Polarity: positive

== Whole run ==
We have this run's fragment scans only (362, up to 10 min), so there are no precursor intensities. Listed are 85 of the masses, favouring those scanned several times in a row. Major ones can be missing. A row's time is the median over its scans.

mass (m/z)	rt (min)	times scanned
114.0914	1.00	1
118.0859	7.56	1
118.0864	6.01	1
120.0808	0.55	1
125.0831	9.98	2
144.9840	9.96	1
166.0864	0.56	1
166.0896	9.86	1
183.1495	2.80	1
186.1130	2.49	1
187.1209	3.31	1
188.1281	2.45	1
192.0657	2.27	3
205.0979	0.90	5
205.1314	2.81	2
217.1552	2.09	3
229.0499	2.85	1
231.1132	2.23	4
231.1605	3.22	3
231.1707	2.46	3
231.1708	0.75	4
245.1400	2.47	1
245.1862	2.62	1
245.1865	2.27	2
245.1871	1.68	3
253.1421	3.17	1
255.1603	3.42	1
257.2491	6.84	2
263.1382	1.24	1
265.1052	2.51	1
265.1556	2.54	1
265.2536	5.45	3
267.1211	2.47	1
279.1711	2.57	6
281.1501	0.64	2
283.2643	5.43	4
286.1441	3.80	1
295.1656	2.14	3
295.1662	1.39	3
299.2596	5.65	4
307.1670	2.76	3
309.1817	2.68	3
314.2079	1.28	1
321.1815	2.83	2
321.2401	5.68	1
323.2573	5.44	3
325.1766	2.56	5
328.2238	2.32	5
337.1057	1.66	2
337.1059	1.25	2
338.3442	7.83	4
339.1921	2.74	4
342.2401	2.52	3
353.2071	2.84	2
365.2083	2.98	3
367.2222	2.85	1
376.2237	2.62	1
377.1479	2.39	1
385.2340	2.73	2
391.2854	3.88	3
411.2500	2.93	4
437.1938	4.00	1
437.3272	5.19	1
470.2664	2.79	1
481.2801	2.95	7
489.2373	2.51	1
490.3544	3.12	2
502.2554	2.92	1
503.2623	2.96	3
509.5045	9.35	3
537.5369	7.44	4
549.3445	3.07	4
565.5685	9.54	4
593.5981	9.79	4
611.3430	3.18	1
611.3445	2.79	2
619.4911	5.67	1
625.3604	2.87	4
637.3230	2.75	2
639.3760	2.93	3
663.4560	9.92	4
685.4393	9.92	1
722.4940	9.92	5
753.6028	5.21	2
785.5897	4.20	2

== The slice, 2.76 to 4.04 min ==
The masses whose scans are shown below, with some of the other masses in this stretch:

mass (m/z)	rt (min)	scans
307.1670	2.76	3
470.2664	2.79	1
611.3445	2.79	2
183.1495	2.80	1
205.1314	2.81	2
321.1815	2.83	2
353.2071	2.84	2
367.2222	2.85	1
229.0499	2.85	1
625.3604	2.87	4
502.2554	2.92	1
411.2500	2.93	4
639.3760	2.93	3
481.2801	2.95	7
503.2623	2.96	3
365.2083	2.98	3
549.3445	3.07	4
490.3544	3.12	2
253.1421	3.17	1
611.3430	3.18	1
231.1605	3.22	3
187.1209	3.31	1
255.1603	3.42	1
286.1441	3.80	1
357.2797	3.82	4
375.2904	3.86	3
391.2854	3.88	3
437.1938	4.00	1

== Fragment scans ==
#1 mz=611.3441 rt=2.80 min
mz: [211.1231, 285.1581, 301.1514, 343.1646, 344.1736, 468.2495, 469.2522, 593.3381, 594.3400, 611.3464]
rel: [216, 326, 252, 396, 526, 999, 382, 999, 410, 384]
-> Likely formula C33H46N4O7 ([M+H]+, ion C33H47N4O7+). Estimated probability 0.92.
Peak assignments: 211.1231 C14H15N2+; 285.1581 C17H21N2O2+; 301.1514 C12H21N4O5+; 343.1646 C19H23N2O4+; 344.1736 C22H22N3O+; 468.2495 C26H34N3O5+; 611.3464 C33H47N4O7+ precursor

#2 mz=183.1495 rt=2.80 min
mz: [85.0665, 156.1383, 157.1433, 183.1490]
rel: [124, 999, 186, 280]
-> Likely formula C10H18N2O ([M+H]+, ion C10H19N2O+). A better scan would help confirm this. Estimated probability 0.92.
Peak assignments: 156.1383 C9H18NO+ (loss of HCN); 183.1490 C10H19N2O+ precursor

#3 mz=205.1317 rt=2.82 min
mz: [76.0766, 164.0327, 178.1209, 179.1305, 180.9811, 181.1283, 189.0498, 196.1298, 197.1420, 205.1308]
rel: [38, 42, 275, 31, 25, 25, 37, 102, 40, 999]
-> Comes out with scan 2, and together they fit one molecule, C10H18N2O, as [M+H]+ there and [M+Na]+ here. So this ion is probably C10H18N2NaO+.
Peak assignments: 76.0766 C3H10NO+; 178.1209 C9H17NNaO+ (loss of HCN); 205.1308 C10H18N2NaO+ precursor

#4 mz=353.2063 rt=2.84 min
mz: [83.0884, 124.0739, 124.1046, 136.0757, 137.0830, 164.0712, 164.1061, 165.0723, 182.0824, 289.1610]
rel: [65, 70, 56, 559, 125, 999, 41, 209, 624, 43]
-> Best ion formula, uncertain: C18H29N2O5+. Estimated probability 0.71.
Peak assignments: 136.0757 C8H10NO+; 137.0830 C8H11NO+•; 164.0712 C9H10NO2+; 164.1061 C10H14NO+; 182.0824 C12H10N2+•

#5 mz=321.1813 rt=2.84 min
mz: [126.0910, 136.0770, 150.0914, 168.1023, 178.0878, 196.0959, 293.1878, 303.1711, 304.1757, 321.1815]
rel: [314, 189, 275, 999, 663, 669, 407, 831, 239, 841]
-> Likely formula C17H24N2O4 ([M+H]+, ion C17H25N2O4+). Estimated probability 0.87.
Peak assignments: 126.0910 C7H12NO+; 150.0914 C9H12NO+; 168.1023 C9H14NO2+; 196.0959 C10H14NO3+; 303.1711 C17H23N2O3+ (loss of H2O); 321.1815 C17H25N2O4+ precursor

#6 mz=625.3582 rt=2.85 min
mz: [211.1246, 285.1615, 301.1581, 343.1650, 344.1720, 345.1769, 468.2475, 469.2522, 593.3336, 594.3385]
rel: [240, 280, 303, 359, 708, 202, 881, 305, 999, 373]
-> Likely formula C34H48N4O7 ([M+H]+, ion C34H49N4O7+). A better scan would help confirm this. Estimated probability 0.84.
Peak assignments: 285.1615 C22H21+; 301.1581 C22H21O+; 343.1650 C19H23N2O4+; 468.2475 C26H34N3O5+; 593.3336 C33H45N4O6+ (loss of CH4O)

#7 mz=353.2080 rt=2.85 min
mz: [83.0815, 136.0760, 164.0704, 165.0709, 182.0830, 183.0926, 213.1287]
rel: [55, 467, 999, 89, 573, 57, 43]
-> Best ion formula, uncertain: C18H29N2O5+. Estimated probability 0.71.
Peak assignments: 136.0760 C8H10NO+; 164.0704 C9H10NO2+; 182.0830 C12H10N2+•; 183.0926 C12H11N2+

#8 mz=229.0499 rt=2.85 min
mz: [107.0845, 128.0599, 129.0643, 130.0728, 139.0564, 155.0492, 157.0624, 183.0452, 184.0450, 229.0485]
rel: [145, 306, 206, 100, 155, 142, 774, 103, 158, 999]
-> The ion is C13H9O4+. Much of the strong signal is not assigned to this ion.

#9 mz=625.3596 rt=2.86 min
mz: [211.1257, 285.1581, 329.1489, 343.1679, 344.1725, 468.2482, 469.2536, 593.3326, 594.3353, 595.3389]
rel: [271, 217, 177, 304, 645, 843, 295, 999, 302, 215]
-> Likely formula C34H48N4O7 ([M+H]+, ion C34H49N4O7+). A better scan would help confirm this. Estimated probability 0.88.
Peak assignments: 285.1581 C17H21N2O2+; 329.1489 C18H21N2O4+; 343.1679 C24H23O2+; 344.1725 C19H24N2O4+•; 468.2482 C26H34N3O5+; 593.3326 C33H45N4O6+ (loss of CH4O)

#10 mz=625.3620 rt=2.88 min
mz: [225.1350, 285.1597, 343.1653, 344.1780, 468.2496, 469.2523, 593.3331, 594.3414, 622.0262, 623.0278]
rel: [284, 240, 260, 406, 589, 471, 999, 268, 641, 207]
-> Likely formula C34H48N4O7 ([M+H]+, ion C34H49N4O7+). A better scan would help confirm this. Estimated probability 0.85.
Peak assignments: 225.1350 C10H17N4O2+; 285.1597 C17H21N2O2+; 343.1653 C19H23N2O4+; 344.1780 C24H24O2+•; 593.3331 C33H45N4O6+ (loss of CH4O); 594.3414 C33H46N4O6+•

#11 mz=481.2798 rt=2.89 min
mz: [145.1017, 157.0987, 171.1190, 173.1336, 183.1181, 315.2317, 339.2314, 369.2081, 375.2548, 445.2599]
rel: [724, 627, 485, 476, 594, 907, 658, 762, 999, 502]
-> Likely formula C26H40O8 ([M+H]+, ion C26H41O8+). A better scan would help confirm this. Estimated probability 0.72.
Peak assignments: 145.1017 C11H13+; 315.2317 C21H31O2+; 339.2314 C23H31O2+; 369.2081 C23H29O4+; 375.2548 C23H35O4+; 445.2599 C26H37O6+ (loss of 2 H2O)

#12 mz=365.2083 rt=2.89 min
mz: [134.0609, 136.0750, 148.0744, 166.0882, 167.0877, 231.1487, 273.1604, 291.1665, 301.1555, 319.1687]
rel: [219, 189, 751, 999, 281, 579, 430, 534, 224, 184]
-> Best ion formula, uncertain: C19H29N2O5+. Estimated probability 0.75.
Peak assignments: 134.0609 C8H8NO+; 136.0750 C8H10NO+; 148.0744 C9H10NO+; 231.1487 C14H19N2O+; 273.1604 C16H21N2O2+ (loss of C3H8O3); 301.1555 C17H21N2O3+

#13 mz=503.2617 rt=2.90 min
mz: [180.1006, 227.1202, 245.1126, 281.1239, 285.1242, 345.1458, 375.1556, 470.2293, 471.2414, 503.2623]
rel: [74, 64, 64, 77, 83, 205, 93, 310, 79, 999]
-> Comes out with scan 11, and together they fit one molecule, C26H40O8, as [M+H]+ there and [M+Na]+ here. That would make the ion C26H40NaO8+.

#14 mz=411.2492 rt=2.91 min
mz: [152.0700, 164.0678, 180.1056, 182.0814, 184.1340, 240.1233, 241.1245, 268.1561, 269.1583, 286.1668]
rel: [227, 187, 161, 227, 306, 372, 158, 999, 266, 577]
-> Best ion formula, uncertain: C21H35N2O6+. A better scan would help confirm this.

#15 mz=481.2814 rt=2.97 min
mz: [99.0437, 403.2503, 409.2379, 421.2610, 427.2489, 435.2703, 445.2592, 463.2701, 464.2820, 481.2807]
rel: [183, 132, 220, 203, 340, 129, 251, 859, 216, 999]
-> Likely formula C26H40O8 ([M+H]+, ion C26H41O8+). A better scan would help confirm this. Estimated probability 0.76.
Peak assignments: 99.0437 C5H7O2+; 409.2379 C26H33O4+; 427.2489 C26H35O5+ (loss of 3 H2O); 445.2592 C26H37O6+ (loss of 2 H2O); 463.2701 C26H39O7+ (loss of H2O); 481.2807 C26H41O8+ precursor

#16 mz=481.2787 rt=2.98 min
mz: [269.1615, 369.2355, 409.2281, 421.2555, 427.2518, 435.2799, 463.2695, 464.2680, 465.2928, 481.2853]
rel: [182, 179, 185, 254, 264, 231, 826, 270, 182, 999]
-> Losses from the precursor: H2O to 463.2695, C2H4O2 to 421.2555.

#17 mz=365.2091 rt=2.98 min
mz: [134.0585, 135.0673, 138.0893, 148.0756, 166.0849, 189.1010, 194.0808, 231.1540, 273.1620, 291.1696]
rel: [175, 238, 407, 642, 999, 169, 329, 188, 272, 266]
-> Best ion formula, uncertain: C19H29N2O5+. A better scan would help confirm this.

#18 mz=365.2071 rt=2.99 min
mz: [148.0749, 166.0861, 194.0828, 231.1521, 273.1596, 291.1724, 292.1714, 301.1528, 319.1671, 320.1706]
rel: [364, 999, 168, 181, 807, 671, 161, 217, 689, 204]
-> Best ion formula, uncertain: C19H29N2O5+. Estimated probability 0.75.
Peak assignments: 148.0749 C9H10NO+; 166.0861 C9H12NO2+; 194.0828 C13H10N2+•; 273.1596 C16H21N2O2+ (loss of C3H8O3); 301.1528 C17H21N2O3+; 319.1671 C17H23N2O4+ (loss of C2H6O)

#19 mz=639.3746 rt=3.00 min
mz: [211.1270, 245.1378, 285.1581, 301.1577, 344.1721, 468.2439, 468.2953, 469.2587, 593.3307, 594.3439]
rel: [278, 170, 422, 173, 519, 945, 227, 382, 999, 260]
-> Likely formula C35H50N4O7 ([M+H]+, ion C35H51N4O7+). Estimated probability 0.86. Class: Tetrapyrroles and derivatives. A better scan would help confirm this.
Peak assignments: 285.1581 C17H21N2O2+; 301.1577 C22H21O+; 468.2953 C25H42NO7+; 469.2587 C28H37O6+; 593.3307 C33H45N4O6+ (loss of C2H6O)

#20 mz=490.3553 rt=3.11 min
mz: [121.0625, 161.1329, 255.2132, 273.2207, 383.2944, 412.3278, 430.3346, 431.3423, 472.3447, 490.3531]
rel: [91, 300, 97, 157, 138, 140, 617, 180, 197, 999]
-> The ion is C29H48NO5+. A better scan would help confirm this.

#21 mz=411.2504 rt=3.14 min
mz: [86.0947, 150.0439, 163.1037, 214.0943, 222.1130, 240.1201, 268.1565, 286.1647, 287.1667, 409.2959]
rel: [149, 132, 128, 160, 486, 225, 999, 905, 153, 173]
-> Unknown.

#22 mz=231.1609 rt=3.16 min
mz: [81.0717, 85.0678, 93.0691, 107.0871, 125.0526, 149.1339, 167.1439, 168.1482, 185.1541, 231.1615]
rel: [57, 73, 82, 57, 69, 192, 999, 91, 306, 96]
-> Likely formula C12H22O4 ([M+H]+, ion C12H23O4+). A better scan would help confirm this. Estimated probability 0.88.
Peak assignments: 93.0691 C7H9+; 167.1439 C11H19O+ (loss of CH2O2 + H2O); 185.1541 C11H21O2+ (loss of CH2O2); 231.1615 C12H23O4+ precursor

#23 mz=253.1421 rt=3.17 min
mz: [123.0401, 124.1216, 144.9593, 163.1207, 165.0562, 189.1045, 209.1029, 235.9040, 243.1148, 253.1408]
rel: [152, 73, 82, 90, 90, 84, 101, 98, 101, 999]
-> Appears at about the same time as scan 22, and together they fit one molecule, C12H22O4, as [M+H]+ there and [M+Na]+ here. So this ion is probably C12H22NaO4+.

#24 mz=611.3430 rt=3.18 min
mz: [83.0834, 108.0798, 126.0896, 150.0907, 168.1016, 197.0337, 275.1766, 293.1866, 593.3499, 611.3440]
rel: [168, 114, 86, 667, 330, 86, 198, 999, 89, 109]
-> Likely formula C33H46N4O7 ([M+H]+, ion C33H47N4O7+). Estimated probability 0.77. Class: Tetrapyrroles and derivatives. A better scan would help confirm this.
Peak assignments: 108.0798 C7H10N+; 150.0907 C9H12NO+; 168.1016 C9H14NO2+; 275.1766 C16H23N2O2+; 293.1866 C16H25N2O3+; 611.3440 C33H47N4O7+ precursor

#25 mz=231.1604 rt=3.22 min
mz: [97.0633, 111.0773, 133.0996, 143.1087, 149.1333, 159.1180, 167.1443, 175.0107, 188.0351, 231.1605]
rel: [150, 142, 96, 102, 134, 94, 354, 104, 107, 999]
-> Best ion formula, uncertain: C12H23O4+. A better scan would help confirm this.

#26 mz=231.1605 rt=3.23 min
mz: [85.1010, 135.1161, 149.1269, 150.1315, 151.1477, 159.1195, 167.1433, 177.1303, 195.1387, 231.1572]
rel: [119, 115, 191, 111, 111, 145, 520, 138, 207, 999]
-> Best ion formula, uncertain: C12H23O4+. A better scan would help confirm this.

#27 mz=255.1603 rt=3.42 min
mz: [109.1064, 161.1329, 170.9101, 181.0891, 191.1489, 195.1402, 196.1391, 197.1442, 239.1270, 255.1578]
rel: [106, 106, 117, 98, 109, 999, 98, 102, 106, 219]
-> The ion is C14H23O4+. A better scan would help confirm this. Much of the strong signal is not assigned to this ion.

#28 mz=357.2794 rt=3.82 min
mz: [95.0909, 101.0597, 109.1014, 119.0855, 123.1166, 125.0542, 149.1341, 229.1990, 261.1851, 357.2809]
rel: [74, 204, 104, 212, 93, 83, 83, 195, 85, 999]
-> Best ion formula, uncertain: C24H37O2+.

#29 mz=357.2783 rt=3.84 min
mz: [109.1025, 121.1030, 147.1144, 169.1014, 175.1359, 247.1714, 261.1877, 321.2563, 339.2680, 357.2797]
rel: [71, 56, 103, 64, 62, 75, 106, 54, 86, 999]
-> Best ion formula, uncertain: C24H37O2+.

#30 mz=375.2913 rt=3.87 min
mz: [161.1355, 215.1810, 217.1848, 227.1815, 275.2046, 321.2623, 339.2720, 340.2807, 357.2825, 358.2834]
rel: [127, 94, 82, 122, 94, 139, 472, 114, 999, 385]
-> Best ion formula, uncertain: C24H39O3+.

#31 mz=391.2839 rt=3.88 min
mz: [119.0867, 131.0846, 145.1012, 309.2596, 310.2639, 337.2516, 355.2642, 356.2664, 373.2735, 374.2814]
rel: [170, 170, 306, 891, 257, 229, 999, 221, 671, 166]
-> [M+H]+ of C24H38O4; best candidate, uncertain: 12-Ketolithocholic acid, CC(CCC(=O)O)C1CCC2C3CCC4CC(O)CCC4(C)C3CC(=O)C12C. Estimated probability 0.57.
Peak assignments: 131.0846 C10H11+; 145.1012 C11H13+; 337.2516 C24H33O+ (loss of 3 H2O); 355.2642 C24H35O2+ (loss of 2 H2O); 373.2735 C24H37O3+ (loss of H2O); 374.2814 C24H38O3+•
Structure candidates for C24H38O4 [M+H]+, most likely first: 12-Ketolithocholic acid, CC(CCC(=O)O)C1CCC2C3CCC4CC(O)CCC4(C)C3CC(=O)C12C: 0.57; CC(CCC(=O)O)C1CCC2C3CCC4CCCCC4(C)C3C(=O)C(O)C12C: 0.07; 3beta-Hydroxy-11-oxo-5beta-cholan-24-oic Acid, CC(CCC(=O)O)C1CCC2C3CCC4CC(O)CCC4(C)C3C(=O)CC12C: 0.04; 3a,7k-chenodeoxy-cholic-acid, CC(CCC(=O)O)C1CCC2C3C(=O)CC4CC(O)CCC4(C)C3CCC12C: 0.04; 7beta-Hydroxy-12-oxo-5beta-cholan-24-oic Acid, CC(CCC(=O)O)C1CCC2C3C(O)CC4CCCCC4(C)C3CC(=O)C12C: 0.04; not listed: 0.24

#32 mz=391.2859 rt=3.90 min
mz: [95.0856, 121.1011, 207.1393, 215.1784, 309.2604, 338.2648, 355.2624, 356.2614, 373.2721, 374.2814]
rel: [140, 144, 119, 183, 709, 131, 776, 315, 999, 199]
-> The ion is C24H39O4+. A better scan would help confirm this. Estimated probability 0.95.
Peak assignments: 95.0856 C7H11+; 121.1011 C9H13+; 215.1784 C16H23+; 355.2624 C24H35O2+ (loss of 2 H2O); 373.2721 C24H37O3+ (loss of H2O); 374.2814 C24H38O3+•

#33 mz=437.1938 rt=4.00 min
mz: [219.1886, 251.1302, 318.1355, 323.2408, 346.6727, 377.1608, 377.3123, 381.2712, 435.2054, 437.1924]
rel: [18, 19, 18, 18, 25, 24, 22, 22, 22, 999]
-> Best ion formula, uncertain: C24H30NaO6+. A better scan would help confirm this.

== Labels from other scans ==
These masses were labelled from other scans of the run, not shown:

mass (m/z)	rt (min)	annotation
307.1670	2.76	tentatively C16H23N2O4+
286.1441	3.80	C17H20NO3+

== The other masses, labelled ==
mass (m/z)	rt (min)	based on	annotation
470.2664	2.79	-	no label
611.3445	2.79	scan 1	probably C33H46N4O7 [M+H]+
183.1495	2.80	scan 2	probably C10H18N2O [M+H]+
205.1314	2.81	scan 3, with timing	probably [M+Na]+ of the molecule that gives 183.1495 (C10H18N2O)
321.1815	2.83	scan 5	probably C17H24N2O4 [M+H]+
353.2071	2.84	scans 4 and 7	tentatively C18H29N2O5+
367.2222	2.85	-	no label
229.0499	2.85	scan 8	probably C13H9O4+ (the spectrum may be mixed)
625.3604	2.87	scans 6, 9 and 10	probably C34H48N4O7 [M+H]+
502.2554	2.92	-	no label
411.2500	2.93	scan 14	tentatively C21H35N2O6+
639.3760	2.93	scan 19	probably C35H50N4O7 [M+H]+
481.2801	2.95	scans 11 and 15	probably C26H40O8 [M+H]+
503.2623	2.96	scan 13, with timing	probably [M+Na]+ of the molecule that gives 481.2801 (C26H40O8)
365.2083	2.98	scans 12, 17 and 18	tentatively C19H29N2O5+
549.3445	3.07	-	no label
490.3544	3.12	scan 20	probably C29H48NO5+
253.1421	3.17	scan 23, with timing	probably [M+Na]+ of the molecule that gives 231.1605 (C12H22O4)
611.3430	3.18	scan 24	probably C33H46N4O7 [M+H]+
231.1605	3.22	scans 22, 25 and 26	probably C12H22O4 [M+H]+
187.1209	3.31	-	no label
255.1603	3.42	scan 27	probably C14H23O4+ (the spectrum may be mixed)
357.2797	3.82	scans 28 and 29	tentatively C24H37O2+
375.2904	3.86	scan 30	tentatively C24H39O3+
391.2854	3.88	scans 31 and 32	tentatively 12-Ketolithocholic acid, C24H38O4 [M+H]+
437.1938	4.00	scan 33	tentatively C24H30NaO6+

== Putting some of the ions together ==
- At 2.80 min, 2 masses probably come from one molecule, C10H18N2O: 183.1495 [M+H]+ and 205.1314 [M+Na]+.
- At 2.95 min, 2 masses probably come from one molecule, C26H40O8: 481.2801 [M+H]+ and 503.2623 [M+Na]+.
- At 3.22 min, 2 masses probably come from one molecule, C12H22O4: 231.1605 [M+H]+ and 253.1421 [M+Na]+.